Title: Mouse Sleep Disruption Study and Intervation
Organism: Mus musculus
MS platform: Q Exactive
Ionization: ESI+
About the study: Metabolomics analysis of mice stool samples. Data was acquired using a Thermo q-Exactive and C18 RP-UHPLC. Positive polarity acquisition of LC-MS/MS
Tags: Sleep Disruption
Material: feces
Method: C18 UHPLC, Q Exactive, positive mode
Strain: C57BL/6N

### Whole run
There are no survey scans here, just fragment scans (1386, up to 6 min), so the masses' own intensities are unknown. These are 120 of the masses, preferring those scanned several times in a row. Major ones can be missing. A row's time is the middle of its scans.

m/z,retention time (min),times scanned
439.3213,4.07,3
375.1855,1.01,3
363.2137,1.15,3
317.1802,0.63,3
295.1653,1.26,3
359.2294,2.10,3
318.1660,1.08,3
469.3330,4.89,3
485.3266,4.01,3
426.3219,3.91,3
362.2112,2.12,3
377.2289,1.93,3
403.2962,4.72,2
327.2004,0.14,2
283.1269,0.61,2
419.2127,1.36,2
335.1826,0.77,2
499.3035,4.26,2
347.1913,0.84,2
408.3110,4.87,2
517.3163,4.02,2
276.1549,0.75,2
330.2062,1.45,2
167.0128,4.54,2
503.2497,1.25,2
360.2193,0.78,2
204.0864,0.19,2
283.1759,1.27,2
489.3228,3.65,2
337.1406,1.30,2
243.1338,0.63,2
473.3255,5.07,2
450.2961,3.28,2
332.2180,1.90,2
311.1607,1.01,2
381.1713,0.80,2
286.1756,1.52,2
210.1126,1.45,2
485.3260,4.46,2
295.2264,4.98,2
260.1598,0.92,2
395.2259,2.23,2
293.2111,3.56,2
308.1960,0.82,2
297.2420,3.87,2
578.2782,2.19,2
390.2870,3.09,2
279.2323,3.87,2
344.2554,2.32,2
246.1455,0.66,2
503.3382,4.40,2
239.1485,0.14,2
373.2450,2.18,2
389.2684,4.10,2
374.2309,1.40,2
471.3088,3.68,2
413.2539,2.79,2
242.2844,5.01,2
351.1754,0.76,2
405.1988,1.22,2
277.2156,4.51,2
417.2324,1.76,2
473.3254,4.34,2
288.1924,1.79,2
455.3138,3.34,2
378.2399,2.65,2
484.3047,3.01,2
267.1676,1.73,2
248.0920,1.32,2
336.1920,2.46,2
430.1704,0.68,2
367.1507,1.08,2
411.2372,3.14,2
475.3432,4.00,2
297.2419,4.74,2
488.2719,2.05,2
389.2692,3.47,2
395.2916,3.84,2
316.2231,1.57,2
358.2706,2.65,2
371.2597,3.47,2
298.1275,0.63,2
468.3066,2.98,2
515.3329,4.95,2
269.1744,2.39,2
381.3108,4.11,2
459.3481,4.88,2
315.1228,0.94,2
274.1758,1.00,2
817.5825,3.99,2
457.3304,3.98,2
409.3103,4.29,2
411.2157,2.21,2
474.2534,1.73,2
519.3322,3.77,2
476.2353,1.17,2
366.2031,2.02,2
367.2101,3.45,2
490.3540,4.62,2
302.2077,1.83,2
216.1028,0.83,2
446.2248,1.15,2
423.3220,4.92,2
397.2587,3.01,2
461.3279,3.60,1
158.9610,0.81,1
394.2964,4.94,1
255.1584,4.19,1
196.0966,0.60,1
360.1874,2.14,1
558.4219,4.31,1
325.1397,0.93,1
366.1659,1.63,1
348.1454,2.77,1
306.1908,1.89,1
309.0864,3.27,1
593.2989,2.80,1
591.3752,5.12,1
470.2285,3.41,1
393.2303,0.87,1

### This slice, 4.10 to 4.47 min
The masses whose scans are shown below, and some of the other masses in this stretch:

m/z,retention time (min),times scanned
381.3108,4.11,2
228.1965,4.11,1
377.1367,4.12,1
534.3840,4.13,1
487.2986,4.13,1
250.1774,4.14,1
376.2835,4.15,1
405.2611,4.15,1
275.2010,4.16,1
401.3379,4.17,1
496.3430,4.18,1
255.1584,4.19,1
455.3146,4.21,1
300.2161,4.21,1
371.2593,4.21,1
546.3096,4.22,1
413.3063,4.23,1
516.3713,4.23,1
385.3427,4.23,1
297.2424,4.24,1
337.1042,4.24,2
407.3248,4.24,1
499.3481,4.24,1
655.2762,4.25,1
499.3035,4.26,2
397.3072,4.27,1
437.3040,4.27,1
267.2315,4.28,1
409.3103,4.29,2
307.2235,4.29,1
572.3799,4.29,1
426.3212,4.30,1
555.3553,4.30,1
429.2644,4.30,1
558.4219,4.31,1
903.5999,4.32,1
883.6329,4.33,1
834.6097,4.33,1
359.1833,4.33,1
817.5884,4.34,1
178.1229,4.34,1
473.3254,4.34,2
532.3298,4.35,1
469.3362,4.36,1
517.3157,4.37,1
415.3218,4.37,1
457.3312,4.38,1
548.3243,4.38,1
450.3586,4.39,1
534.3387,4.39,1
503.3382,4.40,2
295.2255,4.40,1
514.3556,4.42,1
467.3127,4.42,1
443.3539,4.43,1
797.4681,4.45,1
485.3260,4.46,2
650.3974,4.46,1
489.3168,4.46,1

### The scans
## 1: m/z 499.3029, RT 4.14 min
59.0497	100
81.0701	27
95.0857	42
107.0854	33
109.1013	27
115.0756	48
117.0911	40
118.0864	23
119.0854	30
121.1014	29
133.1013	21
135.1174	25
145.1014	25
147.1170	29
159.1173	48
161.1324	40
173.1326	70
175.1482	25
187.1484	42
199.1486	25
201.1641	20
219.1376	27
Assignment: Tentative composition C30H43O6+. This scan alone may not settle the call. (p = 0.75).
Peak formulas, by exact mass:
219.1376 C14H19O2+
201.1641 C15H21+
199.1486 C15H19+
187.1484 C14H19+
175.1482 C13H19+
173.1326 C13H17+
161.1324 C12H17+
159.1173 C12H15+
147.1170 C11H15+
145.1014 C11H13+
135.1174 C10H15+
133.1013 C10H13+
121.1014 C9H13+
119.0854 C9H11+
117.0911 C6H13O2+
115.0756 C6H11O2+
109.1013 C8H13+
107.0854 C8H11+
95.0857 C7H11+
81.0701 C6H9+
59.0497 C3H7O+

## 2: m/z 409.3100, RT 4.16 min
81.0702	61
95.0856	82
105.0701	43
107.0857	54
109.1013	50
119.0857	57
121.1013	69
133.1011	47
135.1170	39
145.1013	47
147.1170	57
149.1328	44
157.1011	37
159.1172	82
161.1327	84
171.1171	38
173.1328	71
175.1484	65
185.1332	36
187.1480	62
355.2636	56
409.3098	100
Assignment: The ion is C28H41O2+. (p = 0.98).
Peak formulas, by exact mass:
409.3098 precursor
355.2636 C24H35O2+ (C4H6 lost)
187.1480 C14H19+
185.1332 C14H17+
175.1484 C13H19+
173.1328 C13H17+
171.1171 C13H15+
161.1327 C12H17+
159.1172 C12H15+
157.1011 C12H13+
149.1328 C11H17+
147.1170 C11H15+
145.1013 C11H13+
135.1170 C10H15+
133.1011 C10H13+
121.1013 C9H13+
119.0857 C9H11+
109.1013 C8H13+
107.0857 C8H11+
105.0701 C8H9+
95.0856 C7H11+
81.0702 C6H9+

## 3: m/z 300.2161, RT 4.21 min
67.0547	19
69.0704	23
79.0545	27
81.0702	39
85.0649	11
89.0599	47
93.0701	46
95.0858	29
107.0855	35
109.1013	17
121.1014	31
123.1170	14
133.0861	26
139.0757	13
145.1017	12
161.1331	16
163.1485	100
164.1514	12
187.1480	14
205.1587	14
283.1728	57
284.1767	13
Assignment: C16H30NO4+; most likely C16H26O4 as [M+NH4]+. No structure assigned. (p = 0.99).
Peak formulas, by exact mass:
205.1587 C14H21O+
187.1480 C14H19+
163.1485 C12H19+ (C4H11NO4 lost)
161.1331 C12H17+
145.1017 C11H13+
139.0757 C8H11O2+ (C8H19NO2 lost)
123.1170 C9H15+ (C7H15NO4 lost)
121.1014 C9H13+ (C7H17NO4 lost)
109.1013 C8H13+ (C8H17NO4 lost)
107.0855 C8H11+ (C8H19NO4 lost)
95.0858 C7H11+
93.0701 C7H9+
85.0649 C5H9O+
81.0702 C6H9+
79.0545 C6H7+
69.0704 C5H9+
67.0547 C5H7+

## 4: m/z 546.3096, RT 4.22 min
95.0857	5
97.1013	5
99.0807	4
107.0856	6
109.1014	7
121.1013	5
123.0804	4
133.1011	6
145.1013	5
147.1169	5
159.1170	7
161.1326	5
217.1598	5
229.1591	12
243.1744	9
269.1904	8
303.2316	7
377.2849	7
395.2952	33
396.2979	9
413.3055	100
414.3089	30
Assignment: Tentative composition C27H48NO8S+.

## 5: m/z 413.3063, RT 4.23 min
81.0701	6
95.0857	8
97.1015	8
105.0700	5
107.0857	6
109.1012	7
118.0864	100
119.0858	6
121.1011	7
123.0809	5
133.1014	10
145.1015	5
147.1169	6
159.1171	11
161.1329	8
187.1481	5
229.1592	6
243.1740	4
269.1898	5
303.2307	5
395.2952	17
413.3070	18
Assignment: The ion is C27H41O3+. Some main peaks are unassigned, so the spectrum may be mixed.

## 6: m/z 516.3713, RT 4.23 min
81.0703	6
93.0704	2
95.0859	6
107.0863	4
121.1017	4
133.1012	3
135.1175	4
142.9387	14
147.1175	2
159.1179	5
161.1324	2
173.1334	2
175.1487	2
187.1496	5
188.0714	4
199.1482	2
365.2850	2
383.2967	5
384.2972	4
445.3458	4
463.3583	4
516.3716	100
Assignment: Fragments with one fitting formula: 173.1334 C13H17+, 161.1324 C12H17+, 159.1179 C12H15+, 147.1175 C11H15+, 135.1175 C10H15+, 133.1012 C10H13+, 121.1017 C9H13+, 107.0863 C8H11+, 95.0859 C7H11+, 93.0704 C7H9+, 81.0703 C6H9+. Formula: undetermined. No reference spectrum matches.

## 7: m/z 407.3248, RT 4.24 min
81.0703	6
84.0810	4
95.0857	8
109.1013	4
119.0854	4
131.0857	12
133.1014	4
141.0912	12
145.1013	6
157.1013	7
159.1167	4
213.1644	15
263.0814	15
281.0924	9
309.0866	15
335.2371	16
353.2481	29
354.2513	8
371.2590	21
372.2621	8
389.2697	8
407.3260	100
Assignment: Fragments with one fitting formula: 159.1167 C12H15+, 157.1013 C12H13+, 145.1013 C11H13+, 133.1014 C10H13+, 131.0857 C10H11+, 119.0854 C9H11+, 109.1013 C8H13+, 95.0857 C7H11+, 84.0810 C5H10N+, 81.0703 C6H9+. Formula: undetermined. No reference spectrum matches.

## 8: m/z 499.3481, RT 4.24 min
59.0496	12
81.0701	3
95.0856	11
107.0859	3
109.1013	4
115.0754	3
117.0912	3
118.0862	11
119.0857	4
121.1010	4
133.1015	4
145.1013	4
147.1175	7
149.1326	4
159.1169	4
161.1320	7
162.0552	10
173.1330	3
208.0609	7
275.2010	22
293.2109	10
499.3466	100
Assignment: Fragments with one fitting formula: 173.1330 C13H17+, 161.1320 C12H17+, 159.1169 C12H15+, 149.1326 C11H17+, 147.1175 C11H15+, 145.1013 C11H13+, 133.1015 C10H13+, 121.1010 C9H13+, 119.0857 C9H11+, 118.0862 C5H12NO2+, 109.1013 C8H13+, 107.0859 C8H11+, 95.0856 C7H11+, 81.0701 C6H9+, 59.0496 C3H7O+. Formula: undetermined. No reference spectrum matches.

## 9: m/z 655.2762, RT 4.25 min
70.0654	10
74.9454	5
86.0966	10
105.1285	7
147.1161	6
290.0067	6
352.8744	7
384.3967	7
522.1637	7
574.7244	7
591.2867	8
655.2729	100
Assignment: Tentative composition C36H39N4O8+. This scan alone may not settle the call.

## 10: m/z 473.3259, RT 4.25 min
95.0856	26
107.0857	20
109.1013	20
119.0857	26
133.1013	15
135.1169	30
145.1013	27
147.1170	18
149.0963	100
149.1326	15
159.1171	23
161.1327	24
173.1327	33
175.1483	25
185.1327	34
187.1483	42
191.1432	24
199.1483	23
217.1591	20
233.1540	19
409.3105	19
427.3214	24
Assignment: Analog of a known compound (C=C(C)C1CCC2(C(=O)O)CCC3(C)C(CCC4C5(C)CCC(=O)C(C)(C)C5C(O)CC43C)C12); mass difference +1.9793, +O -CH2. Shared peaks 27, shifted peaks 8. That gives C29H44O5 ([M+H]+). The link is tentative.
Peak formulas, by exact mass:
409.3105 C28H41O2+ (CH2O2 + H2O lost)
233.1540 C15H21O2+
217.1591 C15H21O+
199.1483 C15H19+
191.1432 C13H19O+
187.1483 C14H19+
185.1327 C14H17+
175.1483 C13H19+
173.1327 C13H17+
161.1327 C12H17+
159.1171 C12H15+
149.1326 C11H17+
149.0963 C10H13O+
147.1170 C11H15+
145.1013 C11H13+
135.1169 C10H15+
133.1013 C10H13+
119.0857 C9H11+
109.1013 C8H13+
107.0857 C8H11+
95.0856 C7H11+

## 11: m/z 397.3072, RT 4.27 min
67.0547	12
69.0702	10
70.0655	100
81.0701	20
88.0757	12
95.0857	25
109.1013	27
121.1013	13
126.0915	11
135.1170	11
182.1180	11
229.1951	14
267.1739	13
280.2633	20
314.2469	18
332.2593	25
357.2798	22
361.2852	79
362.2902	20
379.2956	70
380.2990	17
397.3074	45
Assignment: C22H41N2O4+; most likely C22H40N2O4 as [M+H]+. No structure assigned. (p = 0.72).
Peak formulas, by exact mass:
397.3074 precursor
379.2956 C22H39N2O3+ (H2O lost)
361.2852 C22H37N2O2+ (2 H2O lost)
332.2593 C21H34NO2+
314.2469 C21H32NO+
280.2633 C18H34NO+ (C4H7NO3 lost)
182.1180 C10H16NO2+
135.1170 C10H15+
126.0915 C7H12NO+
121.1013 C9H13+
109.1013 C8H13+
95.0857 C7H11+
88.0757 C4H10NO+
81.0701 C6H9+
70.0655 C4H8N+
69.0702 C5H9+
67.0547 C5H7+

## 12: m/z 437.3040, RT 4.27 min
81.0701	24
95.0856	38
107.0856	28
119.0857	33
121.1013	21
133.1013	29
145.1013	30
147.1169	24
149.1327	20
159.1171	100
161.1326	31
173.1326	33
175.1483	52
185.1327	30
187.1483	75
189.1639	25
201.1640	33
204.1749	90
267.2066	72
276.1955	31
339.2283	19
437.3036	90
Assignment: Elutes with scan 10, and together they fit one molecule, C29H44O5, as [M+H]+ there and [M+H-2H2O]+ here. Going by this scan only: Fragments with one fitting formula: 173.1326 C13H17+, 161.1326 C12H17+, 159.1171 C12H15+, 149.1327 C11H17+, 147.1169 C11H15+, 145.1013 C11H13+, 133.1013 C10H13+, 121.1013 C9H13+, 119.0857 C9H11+, 107.0856 C8H11+, 95.0856 C7H11+, 81.0701 C6H9+. Formula: undetermined. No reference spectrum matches.

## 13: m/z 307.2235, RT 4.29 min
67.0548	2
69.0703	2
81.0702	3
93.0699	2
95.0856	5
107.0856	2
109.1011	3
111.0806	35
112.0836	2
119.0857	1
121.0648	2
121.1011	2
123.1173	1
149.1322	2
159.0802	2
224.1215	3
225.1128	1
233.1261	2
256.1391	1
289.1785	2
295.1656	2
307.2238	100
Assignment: Fragments with one fitting formula: 109.1011 C8H13+, 107.0856 C8H11+, 95.0856 C7H11+, 93.0699 C7H9+, 81.0702 C6H9+, 69.0703 C5H9+, 67.0548 C5H7+. Formula: undetermined. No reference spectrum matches.

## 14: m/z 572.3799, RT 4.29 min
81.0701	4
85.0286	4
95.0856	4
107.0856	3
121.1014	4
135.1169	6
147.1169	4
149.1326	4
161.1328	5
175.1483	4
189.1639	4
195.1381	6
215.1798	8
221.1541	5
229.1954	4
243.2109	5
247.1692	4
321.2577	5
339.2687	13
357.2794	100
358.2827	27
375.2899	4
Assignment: The ion is C30H54NO9+. Some main peaks are unassigned, so the spectrum may be mixed.

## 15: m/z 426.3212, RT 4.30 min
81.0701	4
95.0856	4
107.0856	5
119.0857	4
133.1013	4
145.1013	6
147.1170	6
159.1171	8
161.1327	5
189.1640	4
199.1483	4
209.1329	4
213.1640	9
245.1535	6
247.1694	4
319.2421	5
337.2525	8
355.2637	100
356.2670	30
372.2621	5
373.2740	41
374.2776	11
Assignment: Neutral formula C24H40O5 ([M+NH4]+); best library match cholic acid, SMILES CC(CCC(=O)O)C1CCC2C3C(O)CC4CC(O)CCC4(C)C3CC(O)C12C.
Peak formulas, by exact mass:
373.2740 C24H37O3+ (2 H2O + NH3 lost)
355.2637 C24H35O2+
337.2525 C24H33O+
213.1640 C16H21+
209.1329 C16H17+
199.1483 C15H19+
161.1327 C12H17+
159.1171 C12H15+
147.1170 C11H15+
145.1013 C11H13+
133.1013 C10H13+
119.0857 C9H11+
107.0856 C8H11+
95.0856 C7H11+
81.0701 C6H9+

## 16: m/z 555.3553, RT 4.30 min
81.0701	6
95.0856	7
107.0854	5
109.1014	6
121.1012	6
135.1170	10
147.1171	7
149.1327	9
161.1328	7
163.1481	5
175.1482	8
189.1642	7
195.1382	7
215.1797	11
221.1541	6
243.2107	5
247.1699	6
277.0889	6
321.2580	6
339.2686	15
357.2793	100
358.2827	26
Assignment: C30H51O9+; most likely C30H50O9 as [M+H]+. No structure assigned. (p = 0.97).
Peak formulas, by exact mass:
357.2793 C24H37O2+ (C6H14O7 lost)
247.1699 C16H23O2+
243.2107 C18H27+
221.1541 C14H21O2+
215.1797 C16H23+
195.1382 C12H19O2+
189.1642 C14H21+
175.1482 C13H19+
163.1481 C12H19+
161.1328 C12H17+
149.1327 C11H17+
147.1171 C11H15+
135.1170 C10H15+
121.1012 C9H13+
109.1014 C8H13+
107.0854 C8H11+
95.0856 C7H11+
81.0701 C6H9+
Ranked candidates for C30H50O9 [M+H]+:
CC(CCC(=O)O)C1CCC2C3CC(OC4OC(CO)C(O)C(O)C4O)C4CC(O)CCC4(C)C3CCC12C 0.15
CC(CCC(=O)O)C1CCC2C3CCC4CC(OC5OC(CO)C(O)C(O)C5O)CCC4(C)C3CC(O)C12C 0.09
chenodeoxycholic acid-3-O-glucoside, CC(CCC(=O)O)C1CCC2C3C(O)CC4CC(OC5OC(CO)C(O)C(O)C5O)CCC4(C)C3CCC12C 0.06
not listed 0.70

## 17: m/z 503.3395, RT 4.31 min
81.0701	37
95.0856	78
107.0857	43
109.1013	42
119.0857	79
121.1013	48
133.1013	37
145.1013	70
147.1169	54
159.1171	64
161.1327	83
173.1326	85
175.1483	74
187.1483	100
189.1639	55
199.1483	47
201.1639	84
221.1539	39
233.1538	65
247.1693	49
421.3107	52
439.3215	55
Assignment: [M+H]+, C30H46O6, CC1CCC2(C(=O)O)CCC3(C)C(=CCC4C5(C)CCC(O)C(C)(C(=O)O)C5CCC43C)C2C1(C)O, ilexgeninA [level 2] A positional isomer or stereoisomer could give the same spectrum.
Peak formulas, by exact mass:
439.3215 C29H43O3+ (CH2O2 + H2O lost)
421.3107 C29H41O2+
247.1693 C16H23O2+
221.1539 C14H21O2+
201.1639 C15H21+
199.1483 C15H19+
189.1639 C14H21+
187.1483 C14H19+
175.1483 C13H19+
173.1326 C13H17+
161.1327 C12H17+
159.1171 C12H15+
147.1169 C11H15+
145.1013 C11H13+
133.1013 C10H13+
121.1013 C9H13+
119.0857 C9H11+
109.1013 C8H13+
107.0857 C8H11+
95.0856 C7H11+
81.0701 C6H9+

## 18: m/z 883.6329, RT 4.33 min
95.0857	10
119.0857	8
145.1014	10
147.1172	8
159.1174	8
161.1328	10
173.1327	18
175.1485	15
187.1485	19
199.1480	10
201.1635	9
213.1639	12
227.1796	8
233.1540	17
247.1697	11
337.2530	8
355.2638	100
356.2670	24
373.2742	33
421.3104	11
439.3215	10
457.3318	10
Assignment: Fragments with one fitting formula: 173.1327 C13H17+, 161.1328 C12H17+, 159.1174 C12H15+, 147.1172 C11H15+, 145.1014 C11H13+, 119.0857 C9H11+, 95.0857 C7H11+. Formula: undetermined. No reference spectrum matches.

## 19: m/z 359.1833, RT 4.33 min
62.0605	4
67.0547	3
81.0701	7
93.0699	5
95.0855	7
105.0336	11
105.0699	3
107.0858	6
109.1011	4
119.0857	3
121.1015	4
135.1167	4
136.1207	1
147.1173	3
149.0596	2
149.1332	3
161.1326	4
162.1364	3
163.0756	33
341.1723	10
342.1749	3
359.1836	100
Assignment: C19H28NaO5+; most likely C19H28O5 as [M+Na]+. No structure assigned. (p = 0.90).
Peak formulas, by exact mass:
359.1836 precursor
341.1723 C19H26NaO4+ (H2O lost)
163.0756 C10H11O2+ (C9H17NaO3 lost)
161.1326 C12H17+ (C7H11NaO5 lost)
149.1332 C11H17+
149.0596 C9H9O2+
147.1173 C11H15+
135.1167 C10H15+
121.1015 C9H13+
119.0857 C9H11+
109.1011 C8H13+
107.0858 C8H11+
105.0699 C8H9+
105.0336 C7H5O+
95.0855 C7H11+
93.0699 C7H9+
81.0701 C6H9+
67.0547 C5H7+

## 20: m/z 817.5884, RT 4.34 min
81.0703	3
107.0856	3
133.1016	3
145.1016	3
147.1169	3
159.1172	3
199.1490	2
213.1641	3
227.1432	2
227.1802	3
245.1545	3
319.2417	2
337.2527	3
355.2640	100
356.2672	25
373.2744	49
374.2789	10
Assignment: Elutes with scan 15, and the two masses fit one molecule, C24H40O5, as [M+NH4]+ there and [2M+H]+ here. So this ion is probably C48H81O10+.
Peak formulas, by exact mass:
373.2744 C24H37O3+
355.2640 C24H35O2+

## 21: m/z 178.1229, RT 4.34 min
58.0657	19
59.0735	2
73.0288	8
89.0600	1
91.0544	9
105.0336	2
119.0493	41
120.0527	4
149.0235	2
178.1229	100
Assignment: The ion is C11H16NO+. (p = 1.00).
Peak formulas, by exact mass:
178.1229 precursor
119.0493 C8H7O+ (C3H9N lost)
91.0544 C7H7+ (C4H9NO lost)
58.0657 C3H8N+ (C8H8O lost)
Ranked candidates for C11H16NO [M]+:
(3-formylphenyl)methyl-trimethylazanium, C[N+](C)(C)Cc1cccc(C=O)c1 0.34
(2-formylphenyl)methyl-trimethylazanium, C[N+](C)(C)Cc1ccccc1C=O 0.27
trimethyl(phenacyl)azanium, C[N+](C)(C)CC(=O)c1ccccc1 0.16
(4-formylphenyl)methyl-trimethylazanium, C[N+](C)(C)Cc1ccc(C=O)cc1 0.04
not listed 0.19

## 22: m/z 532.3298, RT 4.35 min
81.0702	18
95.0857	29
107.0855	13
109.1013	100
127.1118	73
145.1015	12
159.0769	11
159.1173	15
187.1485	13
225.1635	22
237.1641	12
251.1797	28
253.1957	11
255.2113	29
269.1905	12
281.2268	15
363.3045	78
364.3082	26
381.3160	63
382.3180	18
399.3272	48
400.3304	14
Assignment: Tentative composition C27H50NO7S+. (p = 0.54).
Peak formulas, by exact mass:
399.3272 C24H47O2S+ (C3H3NO5 lost)
281.2268 C21H29+
269.1905 C19H25O+
255.2113 C19H27+
253.1957 C19H25+
251.1797 C19H23+
237.1641 C18H21+
225.1635 C17H21+
187.1485 C14H19+
159.1173 C12H15+
145.1015 C11H13+
127.1118 C8H15O+
109.1013 C8H13+
107.0855 C8H11+
95.0857 C7H11+
81.0702 C6H9+

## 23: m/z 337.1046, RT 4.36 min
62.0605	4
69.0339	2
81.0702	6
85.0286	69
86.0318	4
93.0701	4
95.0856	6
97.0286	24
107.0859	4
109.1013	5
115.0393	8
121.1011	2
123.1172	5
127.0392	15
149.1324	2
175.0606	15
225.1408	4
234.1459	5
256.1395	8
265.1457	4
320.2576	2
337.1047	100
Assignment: Tentative composition C18H18NaO5+. This scan alone may not settle the call. (p = 0.81).
Peak formulas, by exact mass:
337.1047 precursor
175.0606 C7H11O5+ (C11H7Na lost)
127.0392 C6H7O3+
115.0393 C5H7O3+
109.1013 C8H13+
107.0859 C8H11+
97.0286 C5H5O2+
95.0856 C7H11+
93.0701 C7H9+
85.0286 C4H5O2+
81.0702 C6H9+

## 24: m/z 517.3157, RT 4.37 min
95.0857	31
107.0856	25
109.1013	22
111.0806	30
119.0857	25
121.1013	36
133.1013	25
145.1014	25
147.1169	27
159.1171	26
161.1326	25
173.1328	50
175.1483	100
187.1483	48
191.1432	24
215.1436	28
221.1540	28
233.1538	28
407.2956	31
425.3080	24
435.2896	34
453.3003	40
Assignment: Level 3: related to the [M+H]+ ion of ilexgeninA, CC1CCC2(C(=O)O)CCC3(C)C(=CCC4C5(C)CCC(O)C(C)(C(=O)O)C5CCC43C)C2C1(C)O, with +O -H2 (+13.9793 Da). 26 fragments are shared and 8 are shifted. So [M+H]+ of C30H44O7. Most simply CH2 oxidized to a carbonyl, position undetermined. The scaffold is a hypothesis.
Peak formulas, by exact mass:
453.3003 C29H41O4+ (CH2O2 + H2O lost)
435.2896 C29H39O3+
407.2956 C28H39O2+ (C2H6O5 lost)
233.1538 C15H21O2+
221.1540 C14H21O2+
215.1436 C15H19O+
191.1432 C13H19O+
187.1483 C14H19+
175.1483 C13H19+
173.1328 C13H17+
161.1326 C12H17+
159.1171 C12H15+
147.1169 C11H15+
145.1014 C11H13+
133.1013 C10H13+
121.1013 C9H13+
119.0857 C9H11+
109.1013 C8H13+
107.0856 C8H11+
95.0857 C7H11+

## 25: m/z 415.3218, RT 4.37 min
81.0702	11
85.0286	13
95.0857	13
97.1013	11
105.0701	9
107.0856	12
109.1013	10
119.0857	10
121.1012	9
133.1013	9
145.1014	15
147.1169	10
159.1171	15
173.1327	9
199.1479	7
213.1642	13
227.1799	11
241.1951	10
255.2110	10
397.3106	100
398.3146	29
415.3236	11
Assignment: The ion is C27H43O3+. (p = 1.00). Class: Steroids and steroid derivatives.
Peak formulas, by exact mass:
415.3236 precursor
397.3106 C27H41O2+ (H2O lost)
255.2110 C19H27+ (C8H16O3 lost)
241.1951 C18H25+ (C9H18O3 lost)
227.1799 C17H23+ (C10H20O3 lost)
213.1642 C16H21+
199.1479 C15H19+
173.1327 C13H17+
159.1171 C12H15+
147.1169 C11H15+
145.1014 C11H13+
133.1013 C10H13+
121.1012 C9H13+
119.0857 C9H11+
109.1013 C8H13+
107.0856 C8H11+
105.0701 C8H9+
97.1013 C7H13+
95.0857 C7H11+
85.0286 C4H5O2+
81.0702 C6H9+

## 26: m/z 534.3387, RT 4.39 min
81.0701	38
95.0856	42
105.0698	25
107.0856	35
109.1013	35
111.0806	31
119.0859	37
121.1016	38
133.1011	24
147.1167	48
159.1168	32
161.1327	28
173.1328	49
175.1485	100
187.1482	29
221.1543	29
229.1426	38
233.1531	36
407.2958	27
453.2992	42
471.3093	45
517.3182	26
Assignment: Comes out with scan 24, and together they fit one molecule, C30H44O7, as [M+H]+ there and [M+NH4]+ here. The ion is then C30H48NO7+.
Peak formulas, by exact mass:
517.3182 C30H45O7+ (NH3 lost)
471.3093 C29H43O5+ (CH5NO2 lost)
453.2992 C29H41O4+
407.2958 C28H39O2+
233.1531 C15H21O2+
229.1426 C12H21O4+
221.1543 C14H21O2+
187.1482 C14H19+
175.1485 C13H19+
173.1328 C13H17+
161.1327 C12H17+
159.1168 C12H15+
147.1167 C11H15+
133.1011 C10H13+
121.1016 C9H13+
119.0859 C9H11+
111.0806 C7H11O+
109.1013 C8H13+
107.0856 C8H11+
105.0698 C8H9+
95.0856 C7H11+
81.0701 C6H9+

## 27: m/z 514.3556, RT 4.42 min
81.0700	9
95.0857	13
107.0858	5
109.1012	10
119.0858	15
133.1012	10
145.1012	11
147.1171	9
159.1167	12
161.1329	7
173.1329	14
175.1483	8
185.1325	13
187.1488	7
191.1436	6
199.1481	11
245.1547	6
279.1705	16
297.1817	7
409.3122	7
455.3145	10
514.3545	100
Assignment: Tentative composition C28H52NO5S+. This scan alone may not settle the call. (p = 0.72).
Peak formulas, by exact mass:
514.3545 precursor
245.1547 C16H21O2+
199.1481 C15H19+
191.1436 C13H19O+
187.1488 C14H19+
185.1325 C14H17+
175.1483 C13H19+
173.1329 C13H17+
161.1329 C12H17+
159.1167 C12H15+
147.1171 C11H15+
145.1012 C11H13+
133.1012 C10H13+
119.0858 C9H11+
109.1012 C8H13+
107.0858 C8H11+
95.0857 C7H11+
81.0700 C6H9+

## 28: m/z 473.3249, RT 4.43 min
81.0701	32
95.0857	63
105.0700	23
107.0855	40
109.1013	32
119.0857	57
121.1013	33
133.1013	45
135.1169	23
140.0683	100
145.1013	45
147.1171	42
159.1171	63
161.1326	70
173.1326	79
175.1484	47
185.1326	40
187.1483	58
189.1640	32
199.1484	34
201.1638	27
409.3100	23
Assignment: Tentative composition C29H45O5+. (p = 0.78).
Peak formulas, by exact mass:
409.3100 C28H41O2+ (CH2O2 + H2O lost)
201.1638 C15H21+
199.1484 C15H19+
189.1640 C14H21+
187.1483 C14H19+
185.1326 C14H17+
175.1484 C13H19+
173.1326 C13H17+
161.1326 C12H17+
159.1171 C12H15+
147.1171 C11H15+
145.1013 C11H13+
135.1169 C10H15+
133.1013 C10H13+
121.1013 C9H13+
119.0857 C9H11+
109.1013 C8H13+
107.0855 C8H11+
105.0700 C8H9+
95.0857 C7H11+
81.0701 C6H9+

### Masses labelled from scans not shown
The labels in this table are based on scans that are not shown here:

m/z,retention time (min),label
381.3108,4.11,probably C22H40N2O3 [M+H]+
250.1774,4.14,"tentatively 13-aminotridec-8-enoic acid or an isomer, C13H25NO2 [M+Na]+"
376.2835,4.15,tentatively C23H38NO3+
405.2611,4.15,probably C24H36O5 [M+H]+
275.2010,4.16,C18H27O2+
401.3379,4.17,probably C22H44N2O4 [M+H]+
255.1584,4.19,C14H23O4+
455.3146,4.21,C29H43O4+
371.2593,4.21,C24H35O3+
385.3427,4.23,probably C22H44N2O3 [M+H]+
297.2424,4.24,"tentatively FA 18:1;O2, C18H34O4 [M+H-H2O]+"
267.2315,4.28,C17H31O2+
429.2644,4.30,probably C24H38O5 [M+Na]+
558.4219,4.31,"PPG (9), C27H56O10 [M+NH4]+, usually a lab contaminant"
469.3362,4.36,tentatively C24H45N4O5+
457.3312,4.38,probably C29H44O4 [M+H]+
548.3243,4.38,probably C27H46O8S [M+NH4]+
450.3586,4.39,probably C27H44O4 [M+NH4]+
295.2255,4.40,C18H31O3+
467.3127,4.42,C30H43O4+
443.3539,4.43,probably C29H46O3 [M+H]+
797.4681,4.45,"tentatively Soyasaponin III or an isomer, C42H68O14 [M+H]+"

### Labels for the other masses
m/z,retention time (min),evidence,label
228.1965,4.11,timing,probably [M+H]+ of the molecule that gives 250.1774 (tentatively 13-aminotridec-8-enoic acid or an isomer)
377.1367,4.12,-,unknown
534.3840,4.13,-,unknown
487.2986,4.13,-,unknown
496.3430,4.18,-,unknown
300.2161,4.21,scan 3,probably C16H26O4 [M+NH4]+
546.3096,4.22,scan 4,tentatively C27H48NO8S+
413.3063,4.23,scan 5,probably C27H41O3+ (the spectrum may be mixed)
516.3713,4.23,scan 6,unknown
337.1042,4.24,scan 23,tentatively C18H18NaO5+
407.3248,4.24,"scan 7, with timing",probably [M+Na]+ of the molecule that gives 385.3427 (C22H44N2O3)
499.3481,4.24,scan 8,unknown
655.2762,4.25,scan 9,tentatively C36H39N4O8+
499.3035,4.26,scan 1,tentatively C30H43O6+
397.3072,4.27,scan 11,probably C22H40N2O4 [M+H]+
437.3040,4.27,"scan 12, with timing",probably [M+H-2H2O]+ of the molecule that gives 473.3254 (C29H44O5)
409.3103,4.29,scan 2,C28H41O2+
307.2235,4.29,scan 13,unknown
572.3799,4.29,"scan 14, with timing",probably [M+NH4]+ of the molecule that gives 555.3553 (C30H50O9)
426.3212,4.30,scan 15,"putatively cholic acid, C24H40O5 [M+NH4]+"
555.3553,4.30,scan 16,probably C30H50O9 [M+H]+
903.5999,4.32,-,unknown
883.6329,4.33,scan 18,unknown
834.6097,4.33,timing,probably [2M+NH4]+ of the molecule that gives 426.3212 (putatively cholic acid)
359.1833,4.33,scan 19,probably C19H28O5 [M+Na]+
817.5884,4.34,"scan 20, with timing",probably [2M+H]+ of the molecule that gives 426.3212 (putatively cholic acid)
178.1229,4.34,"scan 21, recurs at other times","C11H16NO+ (perhaps background, or a peak's tail)"
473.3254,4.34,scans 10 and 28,probably C29H44O5 [M+H]+
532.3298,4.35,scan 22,tentatively C27H50NO7S+
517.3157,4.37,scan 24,probably C30H44O7 [M+H]+
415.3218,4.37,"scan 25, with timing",probably [M+H-H2O]+ of the molecule that gives 450.3586 (C27H44O4)
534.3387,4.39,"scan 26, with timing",probably [M+NH4]+ of the molecule that gives 517.3157 (C30H44O7)
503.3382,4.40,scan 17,"putatively ilexgeninA, C30H46O6 [M+H]+"
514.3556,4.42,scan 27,tentatively C28H52NO5S+
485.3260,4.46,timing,probably [M+H-H2O]+ of the molecule that gives 503.3382 (putatively ilexgeninA)
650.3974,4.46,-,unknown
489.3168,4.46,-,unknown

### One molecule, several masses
- At 4.14 min, 2 masses probably come from one molecule, tentatively 13-aminotridec-8-enoic acid or an isomer (C13H25NO2): 250.1774 [M+Na]+ and 228.1965 [M+H]+.
- At 4.23 min, 2 masses probably come from one molecule, C22H44N2O3: 385.3427 [M+H]+ and 407.3248 [M+Na]+.
- At 4.30 min, 3 masses probably come from one molecule, putatively cholic acid (C24H40O5): 426.3212 [M+NH4]+, 817.5884 [2M+H]+ and 834.6097 [2M+NH4]+.
- At 4.30 min, 2 masses probably come from one molecule, C30H50O9: 555.3553 [M+H]+ and 572.3799 [M+NH4]+.
- At 4.34 min, 2 masses probably come from one molecule, C29H44O5: 473.3254 [M+H]+ and 437.3040 [M+H-2H2O]+.
- At 4.37 min, 2 masses probably come from one molecule, C30H44O7: 517.3157 [M+H]+ and 534.3387 [M+NH4]+.
- At 4.39 min, 2 masses probably come from one molecule, C27H44O4: 450.3586 [M+NH4]+ and 415.3218 [M+H-H2O]+.
- At 4.40 min, 2 masses probably come from one molecule, putatively ilexgeninA (C30H46O6): 503.3382 [M+H]+ and 485.3260 [M+H-H2O]+.